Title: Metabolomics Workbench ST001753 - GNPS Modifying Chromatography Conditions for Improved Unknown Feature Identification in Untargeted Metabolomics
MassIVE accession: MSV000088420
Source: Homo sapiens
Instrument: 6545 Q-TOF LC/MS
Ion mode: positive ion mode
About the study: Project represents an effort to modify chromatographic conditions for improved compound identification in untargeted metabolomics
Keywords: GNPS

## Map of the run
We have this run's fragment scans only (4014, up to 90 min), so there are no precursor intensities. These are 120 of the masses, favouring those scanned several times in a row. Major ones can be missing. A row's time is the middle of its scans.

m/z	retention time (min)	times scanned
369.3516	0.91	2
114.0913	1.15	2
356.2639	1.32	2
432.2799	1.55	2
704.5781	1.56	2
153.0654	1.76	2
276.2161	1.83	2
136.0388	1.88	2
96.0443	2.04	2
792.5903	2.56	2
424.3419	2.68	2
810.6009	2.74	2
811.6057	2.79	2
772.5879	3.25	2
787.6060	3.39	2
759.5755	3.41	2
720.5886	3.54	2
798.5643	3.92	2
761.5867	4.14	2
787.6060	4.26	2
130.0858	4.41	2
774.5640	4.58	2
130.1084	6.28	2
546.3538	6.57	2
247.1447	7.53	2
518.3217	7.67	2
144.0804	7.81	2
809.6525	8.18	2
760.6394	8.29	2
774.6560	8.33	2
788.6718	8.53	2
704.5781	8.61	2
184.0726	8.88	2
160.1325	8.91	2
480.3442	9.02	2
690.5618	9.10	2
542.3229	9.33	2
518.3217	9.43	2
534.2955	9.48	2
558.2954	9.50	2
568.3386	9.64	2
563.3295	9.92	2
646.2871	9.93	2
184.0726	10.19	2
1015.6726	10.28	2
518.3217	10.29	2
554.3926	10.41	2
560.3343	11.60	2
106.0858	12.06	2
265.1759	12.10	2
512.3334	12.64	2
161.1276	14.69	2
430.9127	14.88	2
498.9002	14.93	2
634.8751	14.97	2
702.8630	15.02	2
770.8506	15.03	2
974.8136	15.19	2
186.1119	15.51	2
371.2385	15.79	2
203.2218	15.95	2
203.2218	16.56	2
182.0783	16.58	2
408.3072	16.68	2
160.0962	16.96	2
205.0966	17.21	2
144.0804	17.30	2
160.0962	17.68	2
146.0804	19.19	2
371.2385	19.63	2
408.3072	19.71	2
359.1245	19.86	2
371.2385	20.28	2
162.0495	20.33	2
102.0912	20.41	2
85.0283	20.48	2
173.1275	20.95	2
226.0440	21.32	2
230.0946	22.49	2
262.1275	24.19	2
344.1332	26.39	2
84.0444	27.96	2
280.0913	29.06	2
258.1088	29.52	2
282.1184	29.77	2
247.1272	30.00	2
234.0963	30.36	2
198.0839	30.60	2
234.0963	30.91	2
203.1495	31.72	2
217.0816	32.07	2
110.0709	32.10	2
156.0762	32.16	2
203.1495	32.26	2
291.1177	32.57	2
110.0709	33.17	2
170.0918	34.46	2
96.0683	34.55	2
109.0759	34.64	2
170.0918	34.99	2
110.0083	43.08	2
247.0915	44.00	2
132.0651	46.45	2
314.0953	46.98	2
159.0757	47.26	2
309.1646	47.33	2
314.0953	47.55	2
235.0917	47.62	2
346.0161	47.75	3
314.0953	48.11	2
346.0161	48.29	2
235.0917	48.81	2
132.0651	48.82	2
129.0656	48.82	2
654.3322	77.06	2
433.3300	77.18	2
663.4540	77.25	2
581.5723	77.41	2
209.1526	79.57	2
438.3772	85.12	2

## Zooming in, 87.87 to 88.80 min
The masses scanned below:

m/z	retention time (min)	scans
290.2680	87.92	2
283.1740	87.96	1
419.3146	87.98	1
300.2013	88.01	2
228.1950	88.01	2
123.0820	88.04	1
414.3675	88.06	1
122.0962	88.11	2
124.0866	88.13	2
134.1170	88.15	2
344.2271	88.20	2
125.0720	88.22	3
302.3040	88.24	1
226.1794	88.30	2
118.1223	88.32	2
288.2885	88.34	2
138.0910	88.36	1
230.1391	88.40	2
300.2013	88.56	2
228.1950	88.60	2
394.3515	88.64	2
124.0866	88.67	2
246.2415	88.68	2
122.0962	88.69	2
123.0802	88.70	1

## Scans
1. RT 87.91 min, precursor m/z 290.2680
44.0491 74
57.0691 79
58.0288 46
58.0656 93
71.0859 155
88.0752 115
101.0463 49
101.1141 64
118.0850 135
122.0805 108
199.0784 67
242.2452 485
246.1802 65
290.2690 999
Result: Best ion formula, uncertain: C16H36NO3+. The call may need more than this one scan.

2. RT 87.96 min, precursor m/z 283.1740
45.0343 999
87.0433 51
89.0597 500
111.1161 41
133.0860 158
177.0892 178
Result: C12H26O7, seen as [M+H]+; assigned to Hexaethylene glycol, OCCOCCOCCOCCOCCOCCO. Estimated probability 0.96. Likely class: Organooxygen compounds.
Assigned peaks:
  133.0860 C6H13O3+ (C6H14O4 lost)
  111.1161 C8H15+
  89.0597 C4H9O2+ (C8H18O5 lost)
  87.0433 C4H7O2+
  45.0343 C2H5O+
Structure candidates for C12H26O7 [M+H]+, most likely first:
  Hexaethylene glycol, OCCOCCOCCOCCOCCOCCO, p=96%
  none of these, p=4%

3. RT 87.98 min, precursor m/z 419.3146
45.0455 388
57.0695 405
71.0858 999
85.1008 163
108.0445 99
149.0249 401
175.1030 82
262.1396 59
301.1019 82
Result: Best ion formula, uncertain: C26H43O4+. The call may need more than this one scan. Estimated probability 0.68.
Assigned peaks:
  85.1008 C6H13+
  71.0858 C5H11+
  57.0695 C4H9+

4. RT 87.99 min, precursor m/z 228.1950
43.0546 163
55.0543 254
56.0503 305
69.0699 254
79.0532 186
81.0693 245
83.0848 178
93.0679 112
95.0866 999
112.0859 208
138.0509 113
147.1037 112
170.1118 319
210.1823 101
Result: Composition C13H26NO2+; not identified further.

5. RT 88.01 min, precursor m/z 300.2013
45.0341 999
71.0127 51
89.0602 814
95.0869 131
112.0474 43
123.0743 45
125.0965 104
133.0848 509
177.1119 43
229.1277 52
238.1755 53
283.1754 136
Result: [M+NH4]+ of C12H26O7, probably Hexaethylene glycol, OCCOCCOCCOCCOCCOCCO. Estimated probability 0.89.
Assigned peaks:
  283.1754 C12H27O7+ (NH3 lost)
  133.0848 C6H13O3+
  125.0965 C8H13O+
  89.0602 C4H9O2+
  71.0127 C3H3O2+
  45.0341 C2H5O+
Structure candidates for C12H26O7 [M+NH4]+, most likely first:
  Hexaethylene glycol, OCCOCCOCCOCCOCCOCCO, p=89%
  none of these, p=11%

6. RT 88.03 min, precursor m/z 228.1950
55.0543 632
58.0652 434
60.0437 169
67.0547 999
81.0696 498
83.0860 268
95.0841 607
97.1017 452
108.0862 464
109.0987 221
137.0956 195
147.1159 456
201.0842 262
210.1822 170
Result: Composition C13H26NO2+; not identified further. Estimated probability 0.97.
Assigned peaks:
  147.1159 C11H15+
  97.1017 C7H13+ (C6H13NO2 lost)
  83.0860 C6H11+ (C7H15NO2 lost)
  81.0696 C6H9+ (C7H17NO2 lost)
  67.0547 C5H7+ (C8H19NO2 lost)
  60.0437 C2H6NO+ (C11H20O lost)
  58.0652 C3H8N+ (C10H18O2 lost)
  55.0543 C4H7+ (C9H19NO2 lost)

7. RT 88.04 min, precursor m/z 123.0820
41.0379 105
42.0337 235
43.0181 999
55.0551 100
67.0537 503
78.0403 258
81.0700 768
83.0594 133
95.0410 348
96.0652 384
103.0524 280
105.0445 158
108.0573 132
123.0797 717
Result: Small ions: 81.0700 C6H9+, 55.0551 C4H7+, 43.0181 C2H3O+.

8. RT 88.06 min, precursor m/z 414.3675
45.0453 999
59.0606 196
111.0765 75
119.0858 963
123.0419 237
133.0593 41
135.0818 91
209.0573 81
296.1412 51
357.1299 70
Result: Ranked ion formulas (unconfirmed): C23H48N3O3+, score 0.59. The first would be C23H47N3O3 as [M+H]+. Assuming C23H48N3O3+: assigned product ions: 119.0858 C9H11+, 59.0606 C2H7N2+.

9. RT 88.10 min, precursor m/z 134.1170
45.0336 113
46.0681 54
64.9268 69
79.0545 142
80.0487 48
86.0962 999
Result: Best ion formula, uncertain: C6H16NO2+. The call may need more than this one scan. Estimated probability 0.84.
Assigned peaks:
  86.0962 C5H12N+ (CH4O2 lost)
  45.0336 C2H5O+ (C4H11NO lost)

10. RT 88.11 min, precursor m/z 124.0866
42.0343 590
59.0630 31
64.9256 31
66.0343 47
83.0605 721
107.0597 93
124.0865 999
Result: Composition C6H10N3+; not identified further. Estimated probability 1.00.
Assigned peaks:
  124.0865 precursor
  107.0597 C6H7N2+ (NH3 lost)
  83.0605 C4H7N2+ (C2H3N lost)
  66.0343 C4H4N+ (C2H6N2 lost)
  42.0343 C2H4N+ (C4H6N2 lost)

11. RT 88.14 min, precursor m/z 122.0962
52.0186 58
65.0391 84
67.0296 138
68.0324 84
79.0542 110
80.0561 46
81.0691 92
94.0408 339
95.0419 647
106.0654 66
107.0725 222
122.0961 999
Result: Ion C8H12N+, likely [M+H]+ of C8H11N; structure open.

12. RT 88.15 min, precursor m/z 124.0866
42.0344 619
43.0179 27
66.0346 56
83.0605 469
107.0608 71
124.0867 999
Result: Composition C6H10N3+; not identified further. Estimated probability 1.00.
Assigned peaks:
  124.0867 precursor
  107.0608 C6H7N2+ (NH3 lost)
  83.0605 C4H7N2+ (C2H3N lost)
  66.0346 C4H4N+ (C2H6N2 lost)
  42.0344 C2H4N+ (C4H6N2 lost)

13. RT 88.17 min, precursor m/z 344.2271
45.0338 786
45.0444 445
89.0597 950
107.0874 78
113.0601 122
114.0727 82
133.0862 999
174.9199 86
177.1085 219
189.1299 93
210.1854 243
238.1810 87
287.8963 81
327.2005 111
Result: Composition C14H34NO8+; not identified further. Estimated probability 0.99. Likely class: Organooxygen compounds.
Assigned peaks:
  327.2005 C14H31O8+ (NH3 lost)
  210.1854 C13H24NO+
  133.0862 C6H13O3+
  113.0601 C6H9O2+
  89.0597 C4H9O2+
  45.0338 C2H5O+

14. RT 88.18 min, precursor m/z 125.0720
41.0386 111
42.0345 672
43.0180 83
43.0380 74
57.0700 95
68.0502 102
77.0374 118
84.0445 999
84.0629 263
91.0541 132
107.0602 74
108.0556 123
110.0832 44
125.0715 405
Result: Composition C6H9N2O+; not identified further. Estimated probability 0.91.
Assigned peaks:
  125.0715 precursor
  107.0602 C6H7N2+ (H2O lost)
  84.0445 C4H6NO+ (C2H3N lost)
  68.0502 C4H6N+ (C2H3NO lost)
  57.0700 C4H9+ (C2N2O lost)
  43.0180 C2H3O+ (C4H6N2 lost)
  42.0345 C2H4N+ (C4H5NO lost)
  41.0386 C3H5+ (C3H4N2O lost)

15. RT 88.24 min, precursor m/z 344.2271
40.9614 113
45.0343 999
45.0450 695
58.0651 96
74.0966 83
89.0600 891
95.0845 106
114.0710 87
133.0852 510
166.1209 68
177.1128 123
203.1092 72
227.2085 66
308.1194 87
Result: C14H30O8, seen as [M+NH4]+; assigned to heptaethylene glycol, OCCOCCOCCOCCOCCOCCOCCO. Estimated probability 0.94. Likely class: Organooxygen compounds.
Assigned peaks:
  177.1128 C8H17O4+
  133.0852 C6H13O3+
  95.0845 C7H11+
  89.0600 C4H9O2+
  45.0343 C2H5O+
Structure candidates for C14H30O8 [M+NH4]+, most likely first:
  heptaethylene glycol, OCCOCCOCCOCCOCCOCCOCCO, p=94%
  none of these, p=6%

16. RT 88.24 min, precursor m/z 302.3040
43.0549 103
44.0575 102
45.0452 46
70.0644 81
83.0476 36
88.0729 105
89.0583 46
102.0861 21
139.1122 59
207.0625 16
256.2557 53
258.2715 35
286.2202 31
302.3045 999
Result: Small ions: 70.0644 C4H8N+, 43.0549 C3H7+.

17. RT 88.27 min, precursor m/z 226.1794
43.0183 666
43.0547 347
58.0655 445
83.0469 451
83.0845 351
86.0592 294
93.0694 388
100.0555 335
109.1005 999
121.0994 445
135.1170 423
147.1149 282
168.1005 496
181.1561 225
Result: Composition C13H24NO2+; not identified further. Estimated probability 0.93.
Assigned peaks:
  168.1005 C9H14NO2+ (C4H10 lost)
  135.1170 C10H15+ (C3H9NO2 lost)
  109.1005 C8H13+ (C5H11NO2 lost)
  93.0694 C7H9+ (C6H15NO2 lost)
  86.0592 C4H8NO+ (C9H16O lost)
  83.0845 C6H11+ (C7H13NO2 lost)
  58.0655 C3H8N+ (C10H16O2 lost)
  43.0547 C3H7+ (C10H17NO2 lost)
  43.0183 C2H3O+ (C11H21NO lost)

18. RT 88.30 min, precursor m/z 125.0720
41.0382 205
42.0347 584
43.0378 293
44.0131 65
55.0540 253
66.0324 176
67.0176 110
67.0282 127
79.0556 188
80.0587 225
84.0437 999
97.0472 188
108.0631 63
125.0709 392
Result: Composition C6H9N2O+; not identified further. Estimated probability 0.91.
Assigned peaks:
  125.0709 precursor
  84.0437 C4H6NO+ (C2H3N lost)
  67.0282 C3H3N2+ (C3H6O lost)
  67.0176 C4H3O+ (C2H6N2 lost)
  55.0540 C4H7+ (C2H2N2O lost)
  44.0131 CH2NO+ (C5H7N lost)
  42.0347 C2H4N+ (C4H5NO lost)
  41.0382 C3H5+ (C3H4N2O lost)

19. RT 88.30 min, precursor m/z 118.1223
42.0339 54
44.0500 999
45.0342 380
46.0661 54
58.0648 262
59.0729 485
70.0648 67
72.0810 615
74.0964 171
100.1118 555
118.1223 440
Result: C6H15NO, seen as [M+H]+. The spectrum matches N,N-Diethylethanolamine, CCN(CC)CCO (MSI level 2). (Organic nitrogen compounds > Organonitrogen compounds).
Assigned peaks:
  118.1223 precursor
  100.1118 C6H14N+ (H2O lost)
  74.0964 C4H12N+ (C2H4O lost)
  72.0810 C4H10N+ (C2H6O lost)
  70.0648 C4H8N+
  58.0648 C3H8N+ (C3H8O lost)
  45.0342 C2H5O+ (C4H11N lost)
  44.0500 C2H6N+ (C4H10O lost)

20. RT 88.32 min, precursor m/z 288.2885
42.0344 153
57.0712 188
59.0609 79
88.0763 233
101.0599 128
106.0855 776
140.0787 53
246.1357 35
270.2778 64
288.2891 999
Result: Composition C17H38NO2+; not identified further. Estimated probability 0.99.
Assigned peaks:
  288.2891 precursor
  270.2778 C17H36NO+ (H2O lost)
  106.0855 C4H12NO2+ (C13H26 lost)
  101.0599 C5H9O2+
  88.0763 C4H10NO+
  42.0344 C2H4N+

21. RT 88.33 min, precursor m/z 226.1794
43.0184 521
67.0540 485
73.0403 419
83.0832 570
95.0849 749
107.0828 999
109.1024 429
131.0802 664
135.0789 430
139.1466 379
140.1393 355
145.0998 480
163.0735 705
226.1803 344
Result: Best ion formula, uncertain: C13H24NO2+. Some main peaks are unassigned, so the spectrum may be mixed.

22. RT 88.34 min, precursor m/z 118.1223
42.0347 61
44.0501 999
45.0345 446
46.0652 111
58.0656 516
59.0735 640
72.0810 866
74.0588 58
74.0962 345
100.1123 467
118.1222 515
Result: Level 2: N,N-Diethylethanolamine | C6H15NO | [M+H]+ | CCN(CC)CCO Stereochemistry is not determined. (Organonitrogen compounds).
Assigned peaks:
  118.1222 precursor
  100.1123 C6H14N+ (H2O lost)
  74.0962 C4H12N+ (C2H4O lost)
  72.0810 C4H10N+ (C2H6O lost)
  58.0656 C3H8N+ (C3H8O lost)
  46.0652 C2H8N+ (C4H8O lost)
  44.0501 C2H6N+ (C4H10O lost)

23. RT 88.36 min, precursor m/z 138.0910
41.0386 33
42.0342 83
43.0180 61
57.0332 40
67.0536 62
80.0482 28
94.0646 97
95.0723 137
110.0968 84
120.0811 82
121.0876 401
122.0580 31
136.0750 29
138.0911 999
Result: Ion C8H12NO+, likely [M+H]+ of C8H11NO; structure open. Estimated probability 0.72.
Assigned peaks:
  138.0911 precursor
  121.0876 C8H11N+•
  120.0811 C8H10N+ (H2O lost)
  110.0968 C7H12N+ (CO lost)
  94.0646 C6H8N+ (C2H4O lost)
  67.0536 C5H7+ (C3H5NO lost)
  57.0332 C3H5O+ (C5H7N lost)
  43.0180 C2H3O+ (C6H9N lost)
  42.0342 C2H4N+ (C6H8O lost)
  41.0386 C3H5+ (C5H7NO lost)
Structure candidates, most likely first:
  2,4,6-Trimethylpyridine 1-oxide, Cc1cc(C)[n+]([O-])c(C)c1 as [M+H]+, p=25%
  1-hydroxy-2,4,5-trimethylpyridin-1-ium, Cc1cc(C)[n+](O)cc1C as [M]+, p=13%
  1-hydroxy-2,3,6-trimethylpyridin-1-ium, Cc1ccc(C)[n+](O)c1C as [M]+, p=9%
  1-hydroxy-2,3,4-trimethylpyridin-1-ium, Cc1cc[n+](O)c(C)c1C as [M]+, p=7%
  2,3,5-trimethyl-1-oxidopyridin-1-ium, Cc1cc(C)c(C)[n+]([O-])c1 as [M+H]+, p=4%
  none of these, p=42%

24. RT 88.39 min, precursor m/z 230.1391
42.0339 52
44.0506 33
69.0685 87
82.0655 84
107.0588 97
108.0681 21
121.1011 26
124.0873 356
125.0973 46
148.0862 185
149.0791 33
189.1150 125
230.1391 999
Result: Composition C12H16N5+; not identified further. Estimated probability 0.94. Likely class: Diazines.
Assigned peaks:
  230.1391 precursor
  148.0862 C8H10N3+ (C4H6N2 lost)
  124.0873 C6H10N3+ (C6H6N2 lost)
  121.1011 C9H13+ (C3H3N5 lost)
  82.0655 C5H8N+ (C7H8N4 lost)
  42.0339 C2H4N+ (C10H12N4 lost)

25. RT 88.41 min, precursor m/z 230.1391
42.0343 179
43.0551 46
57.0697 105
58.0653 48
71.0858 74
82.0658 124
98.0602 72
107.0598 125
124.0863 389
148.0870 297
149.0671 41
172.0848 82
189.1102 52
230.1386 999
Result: Composition C12H16N5+; not identified further. Estimated probability 0.94. Likely class: Diazines.
Assigned peaks:
  230.1386 precursor
  148.0870 C8H10N3+ (C4H6N2 lost)
  124.0863 C6H10N3+ (C6H6N2 lost)
  107.0598 C6H7N2+ (C6H9N3 lost)
  82.0658 C5H8N+ (C7H8N4 lost)
  71.0858 C5H11+ (C7H5N5 lost)
  58.0653 C3H8N+ (C9H8N4 lost)
  57.0697 C4H9+ (C8H7N5 lost)
  43.0551 C3H7+ (C9H9N5 lost)
  42.0343 C2H4N+ (C10H12N4 lost)

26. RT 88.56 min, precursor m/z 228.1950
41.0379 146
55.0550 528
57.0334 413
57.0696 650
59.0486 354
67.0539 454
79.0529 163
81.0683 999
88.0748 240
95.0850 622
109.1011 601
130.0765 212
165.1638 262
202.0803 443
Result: Composition C13H26NO2+; not identified further. Estimated probability 1.00.
Assigned peaks:
  165.1638 C12H21+ (CH5NO2 lost)
  109.1011 C8H13+ (C5H13NO2 lost)
  95.0850 C7H11+ (C6H15NO2 lost)
  88.0748 C4H10NO+ (C9H16O lost)
  67.0539 C5H7+ (C8H19NO2 lost)
  59.0486 C3H7O+ (C10H19NO lost)
  57.0696 C4H9+ (C9H17NO2 lost)
  57.0334 C3H5O+ (C10H21NO lost)
  55.0550 C4H7+ (C9H19NO2 lost)
  41.0379 C3H5+ (C10H21NO2 lost)

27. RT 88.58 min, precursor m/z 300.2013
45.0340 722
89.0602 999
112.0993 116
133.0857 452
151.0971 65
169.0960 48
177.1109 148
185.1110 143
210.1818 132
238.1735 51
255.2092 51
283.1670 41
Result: [M+NH4]+ of C12H26O7, probably Hexaethylene glycol, OCCOCCOCCOCCOCCOCCO. Estimated probability 0.89.
Assigned peaks:
  151.0971 C6H15O4+ (C6H15NO3 lost)
  133.0857 C6H13O3+
  89.0602 C4H9O2+
  45.0340 C2H5O+
Structure candidates for C12H26O7 [M+NH4]+, most likely first:
  Hexaethylene glycol, OCCOCCOCCOCCOCCOCCO, p=89%
  none of these, p=11%

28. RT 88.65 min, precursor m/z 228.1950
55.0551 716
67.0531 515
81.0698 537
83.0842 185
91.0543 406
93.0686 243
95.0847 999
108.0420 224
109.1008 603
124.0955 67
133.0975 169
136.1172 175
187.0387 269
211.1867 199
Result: Composition C13H26NO2+; not identified further. Estimated probability 1.00.
Assigned peaks:
  109.1008 C8H13+ (C5H13NO2 lost)
  95.0847 C7H11+ (C6H15NO2 lost)
  91.0543 C7H7+
  81.0698 C6H9+ (C7H17NO2 lost)
  67.0531 C5H7+ (C8H19NO2 lost)
  55.0551 C4H7+ (C9H19NO2 lost)

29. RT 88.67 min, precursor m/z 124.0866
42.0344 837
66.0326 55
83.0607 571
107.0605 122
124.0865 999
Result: Composition C6H10N3+; not identified further. Estimated probability 1.00.
Assigned peaks:
  124.0865 precursor
  107.0605 C6H7N2+ (NH3 lost)
  83.0607 C4H7N2+ (C2H3N lost)
  42.0344 C2H4N+ (C4H6N2 lost)

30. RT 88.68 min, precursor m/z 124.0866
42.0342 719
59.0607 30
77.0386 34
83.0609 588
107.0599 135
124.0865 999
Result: Composition C6H10N3+; not identified further. Estimated probability 1.00.
Assigned peaks:
  124.0865 precursor
  107.0599 C6H7N2+ (NH3 lost)
  83.0609 C4H7N2+ (C2H3N lost)
  59.0607 C2H7N2+ (C4H3N lost)
  42.0342 C2H4N+ (C4H6N2 lost)

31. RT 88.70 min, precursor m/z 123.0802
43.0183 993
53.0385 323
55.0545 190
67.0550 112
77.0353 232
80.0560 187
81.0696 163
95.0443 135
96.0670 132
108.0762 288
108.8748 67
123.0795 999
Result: Ion C8H11O+, likely [M+H]+ of C8H10O; structure open. Estimated probability 0.83.
Assigned peaks:
  123.0795 precursor
  81.0696 C6H9+ (C2H2O lost)
  67.0550 C5H7+ (C3H4O lost)
  55.0545 C4H7+ (C4H4O lost)
  53.0385 C4H5+ (C4H6O lost)
  43.0183 C2H3O+ (C6H8 lost)
Structure candidates for C8H10O [M+H]+, most likely first:
  3,4-Xylenol, Cc1ccc(O)cc1C, p=9%
  2,3-dimethylphenol, Cc1cccc(O)c1C, p=4%
  2,6-Xylenol, Cc1cccc(C)c1O, p=4%
  none of these, p=83%

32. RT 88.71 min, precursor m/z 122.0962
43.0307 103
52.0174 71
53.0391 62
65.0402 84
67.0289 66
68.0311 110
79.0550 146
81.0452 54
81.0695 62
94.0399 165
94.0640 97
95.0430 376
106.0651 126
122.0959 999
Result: Ion C8H12N+, likely [M+H]+ of C8H11N; structure open.

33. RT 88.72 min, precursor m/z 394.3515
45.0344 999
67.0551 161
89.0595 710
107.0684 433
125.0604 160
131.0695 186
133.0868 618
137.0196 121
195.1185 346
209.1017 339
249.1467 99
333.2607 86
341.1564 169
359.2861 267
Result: Best ion formula, uncertain: C21H48NO5+. The call may need more than this one scan.

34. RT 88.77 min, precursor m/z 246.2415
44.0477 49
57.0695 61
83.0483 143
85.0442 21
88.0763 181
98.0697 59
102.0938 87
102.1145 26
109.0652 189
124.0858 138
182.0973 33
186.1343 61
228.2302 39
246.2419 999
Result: Best ion formula, uncertain: C14H32NO2+.

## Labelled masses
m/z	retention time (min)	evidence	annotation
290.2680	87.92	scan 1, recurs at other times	tentatively C16H36NO3+ (perhaps background, or a peak's tail)
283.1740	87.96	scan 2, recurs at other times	Hexaethylene glycol, C12H26O7 [M+H]+, usually a lab contaminant (perhaps background, or a peak's tail)
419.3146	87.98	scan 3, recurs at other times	tentatively C26H43O4+ (perhaps background, or a peak's tail)
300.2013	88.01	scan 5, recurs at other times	likely Hexaethylene glycol, C12H26O7 [M+NH4]+, usually a lab contaminant (perhaps background, or a peak's tail)
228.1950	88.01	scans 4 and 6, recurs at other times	probably C13H26NO2+ (perhaps background, or a peak's tail)
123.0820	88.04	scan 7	unassigned
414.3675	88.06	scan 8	unassigned
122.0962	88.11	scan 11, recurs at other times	probably C8H11N [M+H]+ (perhaps background, or a peak's tail)
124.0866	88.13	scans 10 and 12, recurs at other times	C6H10N3+ (perhaps background, or a peak's tail)
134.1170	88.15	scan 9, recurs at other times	tentatively C6H16NO2+ (perhaps background, or a peak's tail)
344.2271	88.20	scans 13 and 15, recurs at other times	heptaethylene glycol, C14H30O8 [M+NH4]+, usually a lab contaminant (perhaps background, or a peak's tail)
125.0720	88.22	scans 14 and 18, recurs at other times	C6H9N2O+ (perhaps background, or a peak's tail)
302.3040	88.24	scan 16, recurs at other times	unassigned (perhaps background, or a peak's tail)
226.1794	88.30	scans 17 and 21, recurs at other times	C13H24NO2+ (perhaps background, or a peak's tail)
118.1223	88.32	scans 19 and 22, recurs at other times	putatively N,N-Diethylethanolamine, C6H15NO [M+H]+, usually a lab contaminant (perhaps background, or a peak's tail)
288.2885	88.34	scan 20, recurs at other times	C17H38NO2+ (perhaps background, or a peak's tail)
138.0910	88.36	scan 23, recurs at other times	probably C8H11NO [M+H]+ (perhaps background, or a peak's tail)
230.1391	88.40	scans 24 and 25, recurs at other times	C12H16N5+ (perhaps background, or a peak's tail)
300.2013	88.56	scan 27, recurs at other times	likely Hexaethylene glycol, C12H26O7 [M+NH4]+, usually a lab contaminant (perhaps background, or a peak's tail)
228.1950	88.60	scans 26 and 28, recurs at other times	C13H26NO2+ (perhaps background, or a peak's tail)
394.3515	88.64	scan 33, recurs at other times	tentatively C21H48NO5+ (perhaps background, or a peak's tail)
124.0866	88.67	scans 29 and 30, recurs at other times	C6H10N3+ (perhaps background, or a peak's tail)
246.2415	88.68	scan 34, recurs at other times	tentatively C14H32NO2+ (perhaps background, or a peak's tail)
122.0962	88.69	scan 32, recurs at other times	probably C8H11N [M+H]+ (perhaps background, or a peak's tail)
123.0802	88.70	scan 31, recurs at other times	probably C8H10O [M+H]+ (perhaps background, or a peak's tail)